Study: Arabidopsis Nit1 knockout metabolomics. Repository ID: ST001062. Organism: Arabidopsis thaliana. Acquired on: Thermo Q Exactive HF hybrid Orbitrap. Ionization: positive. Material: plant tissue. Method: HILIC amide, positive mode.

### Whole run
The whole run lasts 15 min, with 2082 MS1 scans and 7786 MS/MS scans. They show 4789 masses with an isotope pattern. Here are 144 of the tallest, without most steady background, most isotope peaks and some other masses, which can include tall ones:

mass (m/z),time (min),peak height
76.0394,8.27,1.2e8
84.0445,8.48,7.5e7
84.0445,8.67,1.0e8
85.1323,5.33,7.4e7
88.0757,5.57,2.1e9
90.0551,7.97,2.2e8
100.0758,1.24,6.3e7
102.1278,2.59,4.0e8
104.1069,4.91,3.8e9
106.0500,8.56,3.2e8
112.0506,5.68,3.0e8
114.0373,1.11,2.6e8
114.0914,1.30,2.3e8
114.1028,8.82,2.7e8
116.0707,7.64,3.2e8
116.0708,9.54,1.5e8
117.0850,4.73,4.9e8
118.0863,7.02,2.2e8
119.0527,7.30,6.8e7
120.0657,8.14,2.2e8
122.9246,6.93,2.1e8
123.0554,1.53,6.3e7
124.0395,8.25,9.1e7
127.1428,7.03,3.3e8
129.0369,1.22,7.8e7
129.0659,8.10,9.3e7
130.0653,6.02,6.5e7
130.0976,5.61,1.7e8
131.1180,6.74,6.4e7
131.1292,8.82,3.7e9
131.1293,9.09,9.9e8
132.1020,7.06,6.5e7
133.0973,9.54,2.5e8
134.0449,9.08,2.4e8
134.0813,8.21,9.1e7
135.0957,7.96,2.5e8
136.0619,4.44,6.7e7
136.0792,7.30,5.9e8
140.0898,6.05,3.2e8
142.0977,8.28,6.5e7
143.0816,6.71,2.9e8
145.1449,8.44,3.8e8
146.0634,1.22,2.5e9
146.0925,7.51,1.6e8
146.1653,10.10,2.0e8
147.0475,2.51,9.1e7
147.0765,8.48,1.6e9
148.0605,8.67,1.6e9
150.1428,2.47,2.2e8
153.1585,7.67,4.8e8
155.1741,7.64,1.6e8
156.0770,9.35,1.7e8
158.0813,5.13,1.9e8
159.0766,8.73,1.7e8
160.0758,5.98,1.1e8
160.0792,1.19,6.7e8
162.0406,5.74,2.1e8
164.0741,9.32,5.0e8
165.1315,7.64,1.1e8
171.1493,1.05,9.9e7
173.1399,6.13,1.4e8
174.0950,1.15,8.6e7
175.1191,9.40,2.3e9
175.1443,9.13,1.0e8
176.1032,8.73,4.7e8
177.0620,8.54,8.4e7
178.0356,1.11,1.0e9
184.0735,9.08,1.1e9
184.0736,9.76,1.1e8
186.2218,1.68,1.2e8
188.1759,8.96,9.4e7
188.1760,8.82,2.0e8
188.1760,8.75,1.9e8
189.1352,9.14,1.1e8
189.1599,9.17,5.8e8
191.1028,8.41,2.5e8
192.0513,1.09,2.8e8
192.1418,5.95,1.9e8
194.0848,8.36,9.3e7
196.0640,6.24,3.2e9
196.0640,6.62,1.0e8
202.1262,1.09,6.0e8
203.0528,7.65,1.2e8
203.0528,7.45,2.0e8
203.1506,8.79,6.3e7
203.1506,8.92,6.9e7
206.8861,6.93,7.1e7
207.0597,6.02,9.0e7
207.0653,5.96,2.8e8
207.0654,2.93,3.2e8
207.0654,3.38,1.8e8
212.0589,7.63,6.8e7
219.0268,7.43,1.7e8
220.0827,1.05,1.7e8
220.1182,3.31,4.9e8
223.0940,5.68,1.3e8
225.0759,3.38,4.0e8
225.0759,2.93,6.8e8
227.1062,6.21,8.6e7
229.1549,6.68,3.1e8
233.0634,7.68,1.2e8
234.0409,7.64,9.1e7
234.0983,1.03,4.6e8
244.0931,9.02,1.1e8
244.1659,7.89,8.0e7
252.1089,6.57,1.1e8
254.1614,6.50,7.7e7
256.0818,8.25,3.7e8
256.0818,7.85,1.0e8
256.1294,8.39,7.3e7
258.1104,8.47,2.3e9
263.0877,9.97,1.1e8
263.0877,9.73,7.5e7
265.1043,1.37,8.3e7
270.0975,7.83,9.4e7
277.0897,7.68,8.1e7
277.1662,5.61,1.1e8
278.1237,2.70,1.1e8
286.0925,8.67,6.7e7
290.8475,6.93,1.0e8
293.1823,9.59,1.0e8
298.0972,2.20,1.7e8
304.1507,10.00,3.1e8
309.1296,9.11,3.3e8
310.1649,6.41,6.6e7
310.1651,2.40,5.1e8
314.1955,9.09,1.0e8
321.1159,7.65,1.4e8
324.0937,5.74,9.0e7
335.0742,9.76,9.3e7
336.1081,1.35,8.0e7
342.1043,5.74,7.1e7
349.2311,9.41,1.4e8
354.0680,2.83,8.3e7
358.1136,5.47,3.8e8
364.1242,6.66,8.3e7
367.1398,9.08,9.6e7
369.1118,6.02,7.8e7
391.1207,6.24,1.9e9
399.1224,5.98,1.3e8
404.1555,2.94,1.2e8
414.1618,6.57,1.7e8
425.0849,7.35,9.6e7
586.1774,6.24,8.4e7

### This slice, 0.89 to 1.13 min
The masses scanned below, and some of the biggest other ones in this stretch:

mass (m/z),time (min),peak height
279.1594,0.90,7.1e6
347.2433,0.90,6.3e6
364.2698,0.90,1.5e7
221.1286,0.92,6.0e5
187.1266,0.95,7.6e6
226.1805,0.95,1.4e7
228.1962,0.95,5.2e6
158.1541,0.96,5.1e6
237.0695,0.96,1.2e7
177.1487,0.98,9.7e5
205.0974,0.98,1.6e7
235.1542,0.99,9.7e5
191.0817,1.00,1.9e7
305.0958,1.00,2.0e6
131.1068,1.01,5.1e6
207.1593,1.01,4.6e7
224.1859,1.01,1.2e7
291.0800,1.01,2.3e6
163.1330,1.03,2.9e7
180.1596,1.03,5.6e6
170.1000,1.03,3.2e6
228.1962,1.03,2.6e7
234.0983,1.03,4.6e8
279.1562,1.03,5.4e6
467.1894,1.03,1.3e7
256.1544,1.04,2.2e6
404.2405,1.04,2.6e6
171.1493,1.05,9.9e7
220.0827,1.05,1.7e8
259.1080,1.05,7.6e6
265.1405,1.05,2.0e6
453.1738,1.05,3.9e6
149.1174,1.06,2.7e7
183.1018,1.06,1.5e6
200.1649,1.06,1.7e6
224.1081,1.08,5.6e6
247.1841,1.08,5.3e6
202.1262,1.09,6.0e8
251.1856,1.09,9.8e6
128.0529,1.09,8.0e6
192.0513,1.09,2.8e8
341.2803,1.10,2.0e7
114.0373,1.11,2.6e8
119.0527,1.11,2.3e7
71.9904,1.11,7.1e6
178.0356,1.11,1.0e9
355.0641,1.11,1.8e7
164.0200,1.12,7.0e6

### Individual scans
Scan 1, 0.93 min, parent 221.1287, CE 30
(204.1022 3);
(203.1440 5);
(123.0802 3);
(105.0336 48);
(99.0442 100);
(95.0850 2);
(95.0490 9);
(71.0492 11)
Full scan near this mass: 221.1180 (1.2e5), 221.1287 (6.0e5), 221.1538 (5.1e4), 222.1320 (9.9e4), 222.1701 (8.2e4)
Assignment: Ion formula probably C12H17N2O2+. Confidence 0.78.
Assigned peaks:
m/z 105.0336 C7H5O+ (C5H12N2O lost)
m/z 99.0442 C5H7O2+ (C7H10N2 lost)
m/z 95.0490 C6H7O+ (C6H10N2O lost)
m/z 71.0492 C4H7O+ (C8H10N2O lost)

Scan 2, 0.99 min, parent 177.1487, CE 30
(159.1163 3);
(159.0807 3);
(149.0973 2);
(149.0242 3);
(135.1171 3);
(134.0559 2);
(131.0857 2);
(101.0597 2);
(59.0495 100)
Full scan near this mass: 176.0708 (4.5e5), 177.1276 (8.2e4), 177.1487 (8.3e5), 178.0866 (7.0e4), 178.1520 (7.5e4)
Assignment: The ion is C9H21O3+. This scan alone may not settle the call. Confidence 0.95.
Assigned peaks:
m/z 59.0495 C3H7O+ (C6H14O2 lost)

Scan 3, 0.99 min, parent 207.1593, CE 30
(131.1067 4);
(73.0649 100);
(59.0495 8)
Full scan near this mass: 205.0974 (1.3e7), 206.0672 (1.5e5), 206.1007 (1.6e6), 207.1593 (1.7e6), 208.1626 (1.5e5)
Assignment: C10H23O4+; most likely C10H22O4 as [M+H]+. No structure assigned. Confidence 0.99. Class: Organooxygen compounds.
Assigned peaks:
m/z 73.0649 C4H9O+ (C6H14O3 lost)
m/z 59.0495 C3H7O+ (C7H16O3 lost)
Possible structures for C10H22O4 [M+H]+ (probability):
COCC(C)OCC(C)OCC(C)O: 0.44
2-[2-(2-methoxypropoxy)propoxy]propan-1-ol, COC(C)COC(C)COC(C)CO: 0.04
not listed: 0.52

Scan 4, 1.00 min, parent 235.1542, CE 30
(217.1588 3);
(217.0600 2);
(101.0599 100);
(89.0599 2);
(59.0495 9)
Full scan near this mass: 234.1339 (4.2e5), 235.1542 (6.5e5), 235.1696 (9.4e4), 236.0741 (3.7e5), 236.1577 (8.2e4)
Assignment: C11H23O5+; most likely C11H22O5 as [M+H]+. No structure assigned. Confidence 0.97.
Assigned peaks:
m/z 101.0599 C5H9O2+ (C6H14O3 lost)
m/z 59.0495 C3H7O+ (C8H16O4 lost)

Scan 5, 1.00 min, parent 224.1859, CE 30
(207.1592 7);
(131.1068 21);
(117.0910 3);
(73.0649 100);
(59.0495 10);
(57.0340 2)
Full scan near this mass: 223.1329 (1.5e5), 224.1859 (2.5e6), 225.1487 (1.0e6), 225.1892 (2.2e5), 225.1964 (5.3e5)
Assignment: Appears at about the same time as scan 3, and the two masses fit one molecule, C10H22O4, as [M+H]+ there and [M+NH4]+ here. That would make the ion C10H26NO4+.
Assigned peaks:
m/z 207.1592 C10H23O4+ (NH3 lost)
m/z 131.1068 C7H15O2+
m/z 73.0649 C4H9O+
m/z 59.0495 C3H7O+
Possible structures for C10H22O4 [M+NH4]+ (probability):
COCC(C)OCC(C)OCC(C)O: 0.25
not listed: 0.75

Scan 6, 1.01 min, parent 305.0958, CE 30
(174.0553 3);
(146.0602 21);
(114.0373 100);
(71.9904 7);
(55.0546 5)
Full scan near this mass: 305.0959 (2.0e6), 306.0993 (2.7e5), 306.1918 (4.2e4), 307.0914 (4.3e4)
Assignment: C15H17N2O3S+; most likely C15H16N2O3S as [M+H]+. No structure assigned. Confidence 0.95.
Assigned peaks:
m/z 146.0602 C9H8NO+ (C6H9NO2S lost)
m/z 114.0373 C5H8NS+ (C10H9NO3 lost)
m/z 71.9904 C2H2NS+
m/z 55.0546 C4H7+
Possible structures for C15H16N2O3S [M+H]+ (probability):
O=C(Cc1c[nH]c2ccc(O)cc12)OCCCCN=C=S (in silico): 0.15
not listed: 0.85

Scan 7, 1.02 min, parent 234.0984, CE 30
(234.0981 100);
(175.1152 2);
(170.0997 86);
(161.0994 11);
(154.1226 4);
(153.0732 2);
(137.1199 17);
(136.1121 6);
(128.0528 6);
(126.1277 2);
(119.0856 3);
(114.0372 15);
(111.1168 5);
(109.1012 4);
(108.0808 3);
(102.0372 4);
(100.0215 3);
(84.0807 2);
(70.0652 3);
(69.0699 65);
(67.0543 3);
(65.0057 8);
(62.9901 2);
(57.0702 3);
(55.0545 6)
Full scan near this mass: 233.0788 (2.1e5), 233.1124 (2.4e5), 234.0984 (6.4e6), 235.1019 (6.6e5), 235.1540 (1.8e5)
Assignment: The ion is C10H20NOS2+. Confidence 1.00.
Assigned peaks:
m/z 234.0981 C10H20NOS2+ (precursor)
m/z 170.0997 C9H16NS+ (CH4OS lost)
m/z 161.0994 C8H17OS+ (C2H3NS lost)
m/z 154.1226 C9H16NO+ (CH4S2 lost)
m/z 136.1121 C9H14N+
m/z 128.0528 C6H10NS+ (C4H10OS lost)
m/z 114.0372 C5H8NS+ (C5H12OS lost)
m/z 111.1168 C8H15+ (C2H5NOS2 lost)
m/z 109.1012 C8H13+ (C2H7NOS2 lost)
m/z 102.0372 C4H8NS+ (C6H12OS lost)
m/z 69.0699 C5H9+ (C5H11NOS2 lost)
m/z 67.0543 C5H7+ (C5H13NOS2 lost)
m/z 65.0057 CH5OS+ (C9H15NS lost)
m/z 55.0545 C4H7+ (C6H13NOS2 lost)

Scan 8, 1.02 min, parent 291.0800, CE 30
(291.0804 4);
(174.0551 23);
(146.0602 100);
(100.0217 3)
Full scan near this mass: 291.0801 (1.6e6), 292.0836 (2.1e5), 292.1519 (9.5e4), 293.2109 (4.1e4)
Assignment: C14H15N2O3S+; most likely C14H14N2O3S as [M+H]+. No structure assigned. Confidence 0.98.
Assigned peaks:
m/z 291.0804 C14H15N2O3S+ (precursor)
m/z 174.0551 C10H8NO2+ (C4H7NOS lost)
m/z 146.0602 C9H8NO+ (C5H7NO2S lost)

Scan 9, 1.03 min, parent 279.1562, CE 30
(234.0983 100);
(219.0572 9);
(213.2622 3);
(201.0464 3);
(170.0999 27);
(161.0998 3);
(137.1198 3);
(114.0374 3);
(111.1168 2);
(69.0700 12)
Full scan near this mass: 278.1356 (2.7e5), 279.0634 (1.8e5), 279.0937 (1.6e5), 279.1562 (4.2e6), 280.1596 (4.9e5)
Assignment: Best formula C12H26N2OS2 as [M+H]+; not identified further.
Assigned peaks:
m/z 234.0983 C10H20NOS2+ (C2H7N lost)
m/z 170.0999 C9H16NS+
m/z 69.0700 C5H9+

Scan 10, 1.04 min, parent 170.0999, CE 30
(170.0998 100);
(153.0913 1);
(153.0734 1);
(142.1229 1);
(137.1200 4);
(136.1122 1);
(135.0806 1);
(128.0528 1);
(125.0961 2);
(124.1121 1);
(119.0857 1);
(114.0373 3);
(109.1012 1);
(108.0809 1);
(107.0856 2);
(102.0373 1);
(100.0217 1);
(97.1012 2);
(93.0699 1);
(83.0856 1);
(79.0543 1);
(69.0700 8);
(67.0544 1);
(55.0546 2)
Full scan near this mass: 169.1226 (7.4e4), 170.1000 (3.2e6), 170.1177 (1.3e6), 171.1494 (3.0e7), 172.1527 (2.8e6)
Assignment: Elutes with scan 9, which has this ion among its fragments, so it may be a piece broken off in the ion source. Going by this scan only: The ion is C9H16NS+. Possibly formed in the source. Confidence 0.96.
Assigned peaks:
m/z 170.0998 C9H16NS+ (precursor)
m/z 153.0734 C9H13S+ (NH3 lost)
m/z 136.1122 C9H14N+ (H2S lost)
m/z 128.0528 C6H10NS+ (C3H6 lost)
m/z 124.1121 C8H14N+ (CH2S lost)
m/z 119.0857 C9H11+
m/z 114.0373 C5H8NS+ (C4H8 lost)
m/z 109.1012 C8H13+ (CH3NS lost)
m/z 108.0809 C7H10N+ (C2H6S lost)
m/z 107.0856 C8H11+ (CH5NS lost)
m/z 102.0373 C4H8NS+ (C5H8 lost)
m/z 100.0217 C4H6NS+ (C5H10 lost)
m/z 97.1012 C7H13+ (C2H3NS lost)
m/z 93.0699 C7H9+ (C2H7NS lost)
m/z 83.0856 C6H11+ (C3H5NS lost)
m/z 79.0543 C6H7+ (C3H9NS lost)
m/z 69.0700 C5H9+ (C4H7NS lost)
m/z 67.0544 C5H7+ (C4H9NS lost)
m/z 55.0546 C4H7+ (C5H9NS lost)

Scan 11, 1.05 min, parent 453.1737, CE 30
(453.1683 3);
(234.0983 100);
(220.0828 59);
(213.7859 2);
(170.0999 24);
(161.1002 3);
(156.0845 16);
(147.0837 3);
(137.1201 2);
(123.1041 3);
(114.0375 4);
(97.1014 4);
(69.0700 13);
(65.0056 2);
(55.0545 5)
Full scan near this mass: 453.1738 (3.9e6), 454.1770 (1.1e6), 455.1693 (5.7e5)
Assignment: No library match. No confident formula. Low-mass fragments fit 69.0700 C5H9+, 55.0545 C4H7+.

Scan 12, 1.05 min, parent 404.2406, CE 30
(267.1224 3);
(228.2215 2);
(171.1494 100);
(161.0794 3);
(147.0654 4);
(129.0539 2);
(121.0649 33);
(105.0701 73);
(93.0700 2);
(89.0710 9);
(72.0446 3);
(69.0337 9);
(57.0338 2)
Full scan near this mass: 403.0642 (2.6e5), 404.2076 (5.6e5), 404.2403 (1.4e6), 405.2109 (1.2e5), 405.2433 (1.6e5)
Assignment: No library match. No confident formula. Low-mass fragments fit 171.1494 C9H19N2O+, 121.0649 C8H9O+, 105.0701 C8H9+, 89.0710 C3H9N2O+, 69.0337 C4H5O+.

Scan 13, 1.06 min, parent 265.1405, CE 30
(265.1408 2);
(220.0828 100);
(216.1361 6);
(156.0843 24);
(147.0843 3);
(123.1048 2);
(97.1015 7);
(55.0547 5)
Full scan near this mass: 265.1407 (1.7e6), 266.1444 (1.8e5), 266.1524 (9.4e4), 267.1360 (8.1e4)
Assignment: The ion is C11H25N2OS2+. This ion alone may not settle the call. Confidence 0.93.
Assigned peaks:
m/z 265.1408 C11H25N2OS2+ (precursor)
m/z 220.0828 C9H18NOS2+ (C2H7N lost)
m/z 156.0843 C8H14NS+
m/z 97.1015 C7H13+ (C4H12N2OS2 lost)
m/z 55.0547 C4H7+

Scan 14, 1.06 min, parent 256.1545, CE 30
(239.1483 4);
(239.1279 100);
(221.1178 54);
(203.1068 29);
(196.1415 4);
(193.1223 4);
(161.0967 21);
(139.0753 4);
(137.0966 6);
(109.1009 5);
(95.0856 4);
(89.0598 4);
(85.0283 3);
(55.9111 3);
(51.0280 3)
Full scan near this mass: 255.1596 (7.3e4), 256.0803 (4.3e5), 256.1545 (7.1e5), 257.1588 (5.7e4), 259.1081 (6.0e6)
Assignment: The ion is C13H22NO4+. Confidence 1.00.
Assigned peaks:
m/z 239.1279 C13H19O4+ (NH3 lost)
m/z 221.1178 C13H17O3+ (H2O + NH3 lost)
m/z 203.1068 C13H15O2+ (2 H2O + NH3 lost)
m/z 193.1223 C12H17O2+ (CH5NO2 lost)
m/z 161.0967 C11H13O+
m/z 137.0966 C9H13O+ (C4H9NO3 lost)
m/z 109.1009 C8H13+ (C5H9NO4 lost)

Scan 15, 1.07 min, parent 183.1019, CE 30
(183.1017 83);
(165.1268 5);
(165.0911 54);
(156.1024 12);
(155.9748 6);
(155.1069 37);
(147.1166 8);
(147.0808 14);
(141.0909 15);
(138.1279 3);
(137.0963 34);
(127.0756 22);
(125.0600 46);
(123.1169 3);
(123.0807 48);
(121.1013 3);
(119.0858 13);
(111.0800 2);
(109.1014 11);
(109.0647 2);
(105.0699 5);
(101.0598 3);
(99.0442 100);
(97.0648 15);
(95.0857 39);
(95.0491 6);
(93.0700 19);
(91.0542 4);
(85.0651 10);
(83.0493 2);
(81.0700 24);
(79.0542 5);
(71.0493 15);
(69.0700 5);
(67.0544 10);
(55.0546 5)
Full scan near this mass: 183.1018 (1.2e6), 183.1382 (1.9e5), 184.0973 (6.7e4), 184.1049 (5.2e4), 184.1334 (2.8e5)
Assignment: The ion is C10H15O3+. Confidence 1.00.
Assigned peaks:
m/z 183.1017 C10H15O3+ (precursor)
m/z 165.0911 C10H13O2+ (H2O lost)
m/z 155.1069 C9H15O2+ (CO lost)
m/z 147.0808 C10H11O+ (2 H2O lost)
m/z 141.0909 C8H13O2+ (C2H2O lost)
m/z 137.0963 C9H13O+ (CH2O2 lost)
m/z 127.0756 C7H11O2+ (C3H4O lost)
m/z 125.0600 C7H9O2+ (C3H6O lost)
m/z 123.0807 C8H11O+ (C2H4O2 lost)
m/z 119.0858 C9H11+ (CH2O2 + H2O lost)
m/z 109.1014 C8H13+ (C2H2O3 lost)
m/z 105.0699 C8H9+ (C2H6O3 lost)
m/z 99.0442 C5H7O2+ (C5H8O lost)
m/z 97.0648 C6H9O+ (C4H6O2 lost)
m/z 95.0857 C7H11+ (C3H4O3 lost)
m/z 95.0491 C6H7O+ (C4H8O2 lost)
m/z 93.0700 C7H9+ (C3H6O3 lost)
m/z 91.0542 C7H7+ (C3H8O3 lost)
m/z 85.0651 C5H9O+ (C5H6O2 lost)
m/z 81.0700 C6H9+ (C4H6O3 lost)
m/z 79.0542 C6H7+ (C4H8O3 lost)
m/z 71.0493 C4H7O+ (C6H8O2 lost)
m/z 69.0700 C5H9+ (C5H6O3 lost)
m/z 67.0544 C5H7+ (C5H8O3 lost)
m/z 55.0546 C4H7+ (C6H8O3 lost)

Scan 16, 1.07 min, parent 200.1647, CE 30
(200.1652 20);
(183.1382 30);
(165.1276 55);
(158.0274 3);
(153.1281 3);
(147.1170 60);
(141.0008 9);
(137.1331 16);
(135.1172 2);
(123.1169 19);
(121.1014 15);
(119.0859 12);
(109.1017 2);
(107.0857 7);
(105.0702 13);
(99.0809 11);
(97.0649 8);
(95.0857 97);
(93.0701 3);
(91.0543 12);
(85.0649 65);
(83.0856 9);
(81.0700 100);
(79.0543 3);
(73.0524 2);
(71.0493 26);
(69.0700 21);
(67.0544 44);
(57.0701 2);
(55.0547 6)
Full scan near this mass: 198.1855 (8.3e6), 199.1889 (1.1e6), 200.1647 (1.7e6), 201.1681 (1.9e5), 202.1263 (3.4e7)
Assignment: The ion is C11H22NO2+. Confidence 0.96.
Assigned peaks:
m/z 200.1652 C11H22NO2+ (precursor)
m/z 183.1382 C11H19O2+ (NH3 lost)
m/z 165.1276 C11H17O+ (H2O + NH3 lost)
m/z 147.1170 C11H15+ (2 H2O + NH3 lost)
m/z 137.1331 C10H17+ (CH5NO2 lost)
m/z 123.1169 C9H15+ (C2H7NO2 lost)
m/z 121.1014 C9H13+
m/z 119.0859 C9H11+
m/z 107.0857 C8H11+
m/z 105.0702 C8H9+
m/z 99.0809 C6H11O+ (C5H11NO lost)
m/z 97.0649 C6H9O+ (C5H13NO lost)
m/z 95.0857 C7H11+ (C4H11NO2 lost)
m/z 91.0543 C7H7+
m/z 85.0649 C5H9O+ (C6H13NO lost)
m/z 83.0856 C6H11+ (C5H11NO2 lost)
m/z 81.0700 C6H9+ (C5H13NO2 lost)
m/z 71.0493 C4H7O+ (C7H15NO lost)
m/z 69.0700 C5H9+ (C6H13NO2 lost)
m/z 67.0544 C5H7+ (C6H15NO2 lost)
m/z 55.0547 C4H7+ (C7H15NO2 lost)

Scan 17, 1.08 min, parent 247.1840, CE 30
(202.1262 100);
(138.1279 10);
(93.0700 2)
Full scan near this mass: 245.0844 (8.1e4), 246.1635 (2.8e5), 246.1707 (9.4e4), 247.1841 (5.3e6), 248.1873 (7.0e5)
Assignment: The ion is C12H27N2OS+. Confidence 0.97.
Assigned peaks:
m/z 202.1262 C10H20NOS+ (C2H7N lost)
m/z 138.1279 C9H16N+

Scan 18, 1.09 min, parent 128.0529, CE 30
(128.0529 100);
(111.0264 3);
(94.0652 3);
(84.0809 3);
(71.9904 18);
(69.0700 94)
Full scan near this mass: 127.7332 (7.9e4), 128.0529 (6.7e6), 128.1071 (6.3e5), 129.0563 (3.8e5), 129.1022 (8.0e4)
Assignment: The ion is C6H10NS+. Confidence 1.00. Class: Isothiocyanates.
Assigned peaks:
m/z 128.0529 C6H10NS+ (precursor)
m/z 71.9904 C2H2NS+ (C4H8 lost)
m/z 69.0700 C5H9+ (CHNS lost)

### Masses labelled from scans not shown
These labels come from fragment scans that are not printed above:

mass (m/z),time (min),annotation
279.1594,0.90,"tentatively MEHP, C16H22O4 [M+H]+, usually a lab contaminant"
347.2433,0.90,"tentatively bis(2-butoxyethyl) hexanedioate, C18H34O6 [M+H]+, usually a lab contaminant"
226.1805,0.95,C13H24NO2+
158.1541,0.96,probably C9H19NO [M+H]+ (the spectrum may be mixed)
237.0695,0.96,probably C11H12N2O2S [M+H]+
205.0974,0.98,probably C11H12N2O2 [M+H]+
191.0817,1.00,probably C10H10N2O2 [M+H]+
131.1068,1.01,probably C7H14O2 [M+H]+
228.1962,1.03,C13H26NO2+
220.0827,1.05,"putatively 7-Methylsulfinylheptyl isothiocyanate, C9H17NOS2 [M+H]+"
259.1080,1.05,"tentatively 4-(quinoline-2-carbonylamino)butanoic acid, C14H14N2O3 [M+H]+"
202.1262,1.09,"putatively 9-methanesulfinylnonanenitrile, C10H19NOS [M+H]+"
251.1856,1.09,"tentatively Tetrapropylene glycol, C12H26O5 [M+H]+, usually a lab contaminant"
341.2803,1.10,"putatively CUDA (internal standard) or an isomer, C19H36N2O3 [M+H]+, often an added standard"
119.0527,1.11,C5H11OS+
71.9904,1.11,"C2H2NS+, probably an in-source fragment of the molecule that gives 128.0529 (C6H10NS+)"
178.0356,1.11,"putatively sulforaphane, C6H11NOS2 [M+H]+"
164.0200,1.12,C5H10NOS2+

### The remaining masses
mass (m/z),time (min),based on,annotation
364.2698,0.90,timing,"probably [M+NH4]+ of the molecule that gives 347.2433 (tentatively bis(2-butoxyethyl) hexanedioate), usually a lab contaminant"
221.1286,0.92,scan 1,tentatively C12H17N2O2+
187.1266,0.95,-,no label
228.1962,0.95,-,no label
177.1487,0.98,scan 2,probably C9H21O3+
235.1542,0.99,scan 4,probably C11H22O5 [M+H]+
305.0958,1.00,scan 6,probably C15H16N2O3S [M+H]+
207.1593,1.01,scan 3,probably C10H22O4 [M+H]+
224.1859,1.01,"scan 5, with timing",probably [M+NH4]+ of the molecule that gives 207.1593 (C10H22O4)
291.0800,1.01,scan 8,probably C14H14N2O3S [M+H]+
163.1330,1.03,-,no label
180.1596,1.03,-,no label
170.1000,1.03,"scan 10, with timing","C9H16NS+, probably an in-source fragment of the molecule that gives 279.1562 (C12H26N2OS2)"
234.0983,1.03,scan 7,C10H20NOS2+
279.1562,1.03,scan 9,probably C12H26N2OS2 [M+H]+
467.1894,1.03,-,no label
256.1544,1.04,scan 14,C13H22NO4+
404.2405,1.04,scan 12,no label
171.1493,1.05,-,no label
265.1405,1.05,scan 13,probably C11H25N2OS2+
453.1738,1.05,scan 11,no label
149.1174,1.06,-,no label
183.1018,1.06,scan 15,C10H15O3+
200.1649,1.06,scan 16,C11H22NO2+
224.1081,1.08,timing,probably [M+Na]+ of the molecule that gives 202.1262 (putatively 9-methanesulfinylnonanenitrile)
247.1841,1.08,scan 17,C12H27N2OS+
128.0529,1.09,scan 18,C6H10NS+
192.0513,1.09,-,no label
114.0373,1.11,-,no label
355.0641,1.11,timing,probably [2M+H]+ of the molecule that gives 178.0356 (putatively sulforaphane)

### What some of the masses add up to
- At 0.90 min, 2 masses probably come from one molecule, tentatively bis(2-butoxyethyl) hexanedioate (C18H34O6), usually a lab contaminant: 347.2433 [M+H]+ and 364.2698 [M+NH4]+.
- At 1.01 min, 2 masses probably come from one molecule, C10H22O4: 207.1593 [M+H]+ and 224.1859 [M+NH4]+.
- At 1.03 min, 2 masses probably come from one molecule, C12H26N2OS2: 279.1562 [M+H]+ and 170.1000 fragment.
- At 1.09 min, 2 masses probably come from one molecule, putatively 9-methanesulfinylnonanenitrile (C10H19NOS): 202.1262 [M+H]+ and 224.1081 [M+Na]+.
- At 1.11 min, 2 masses probably come from one molecule, putatively sulforaphane (C6H11NOS2): 178.0356 [M+H]+ and 355.0641 [2M+H]+.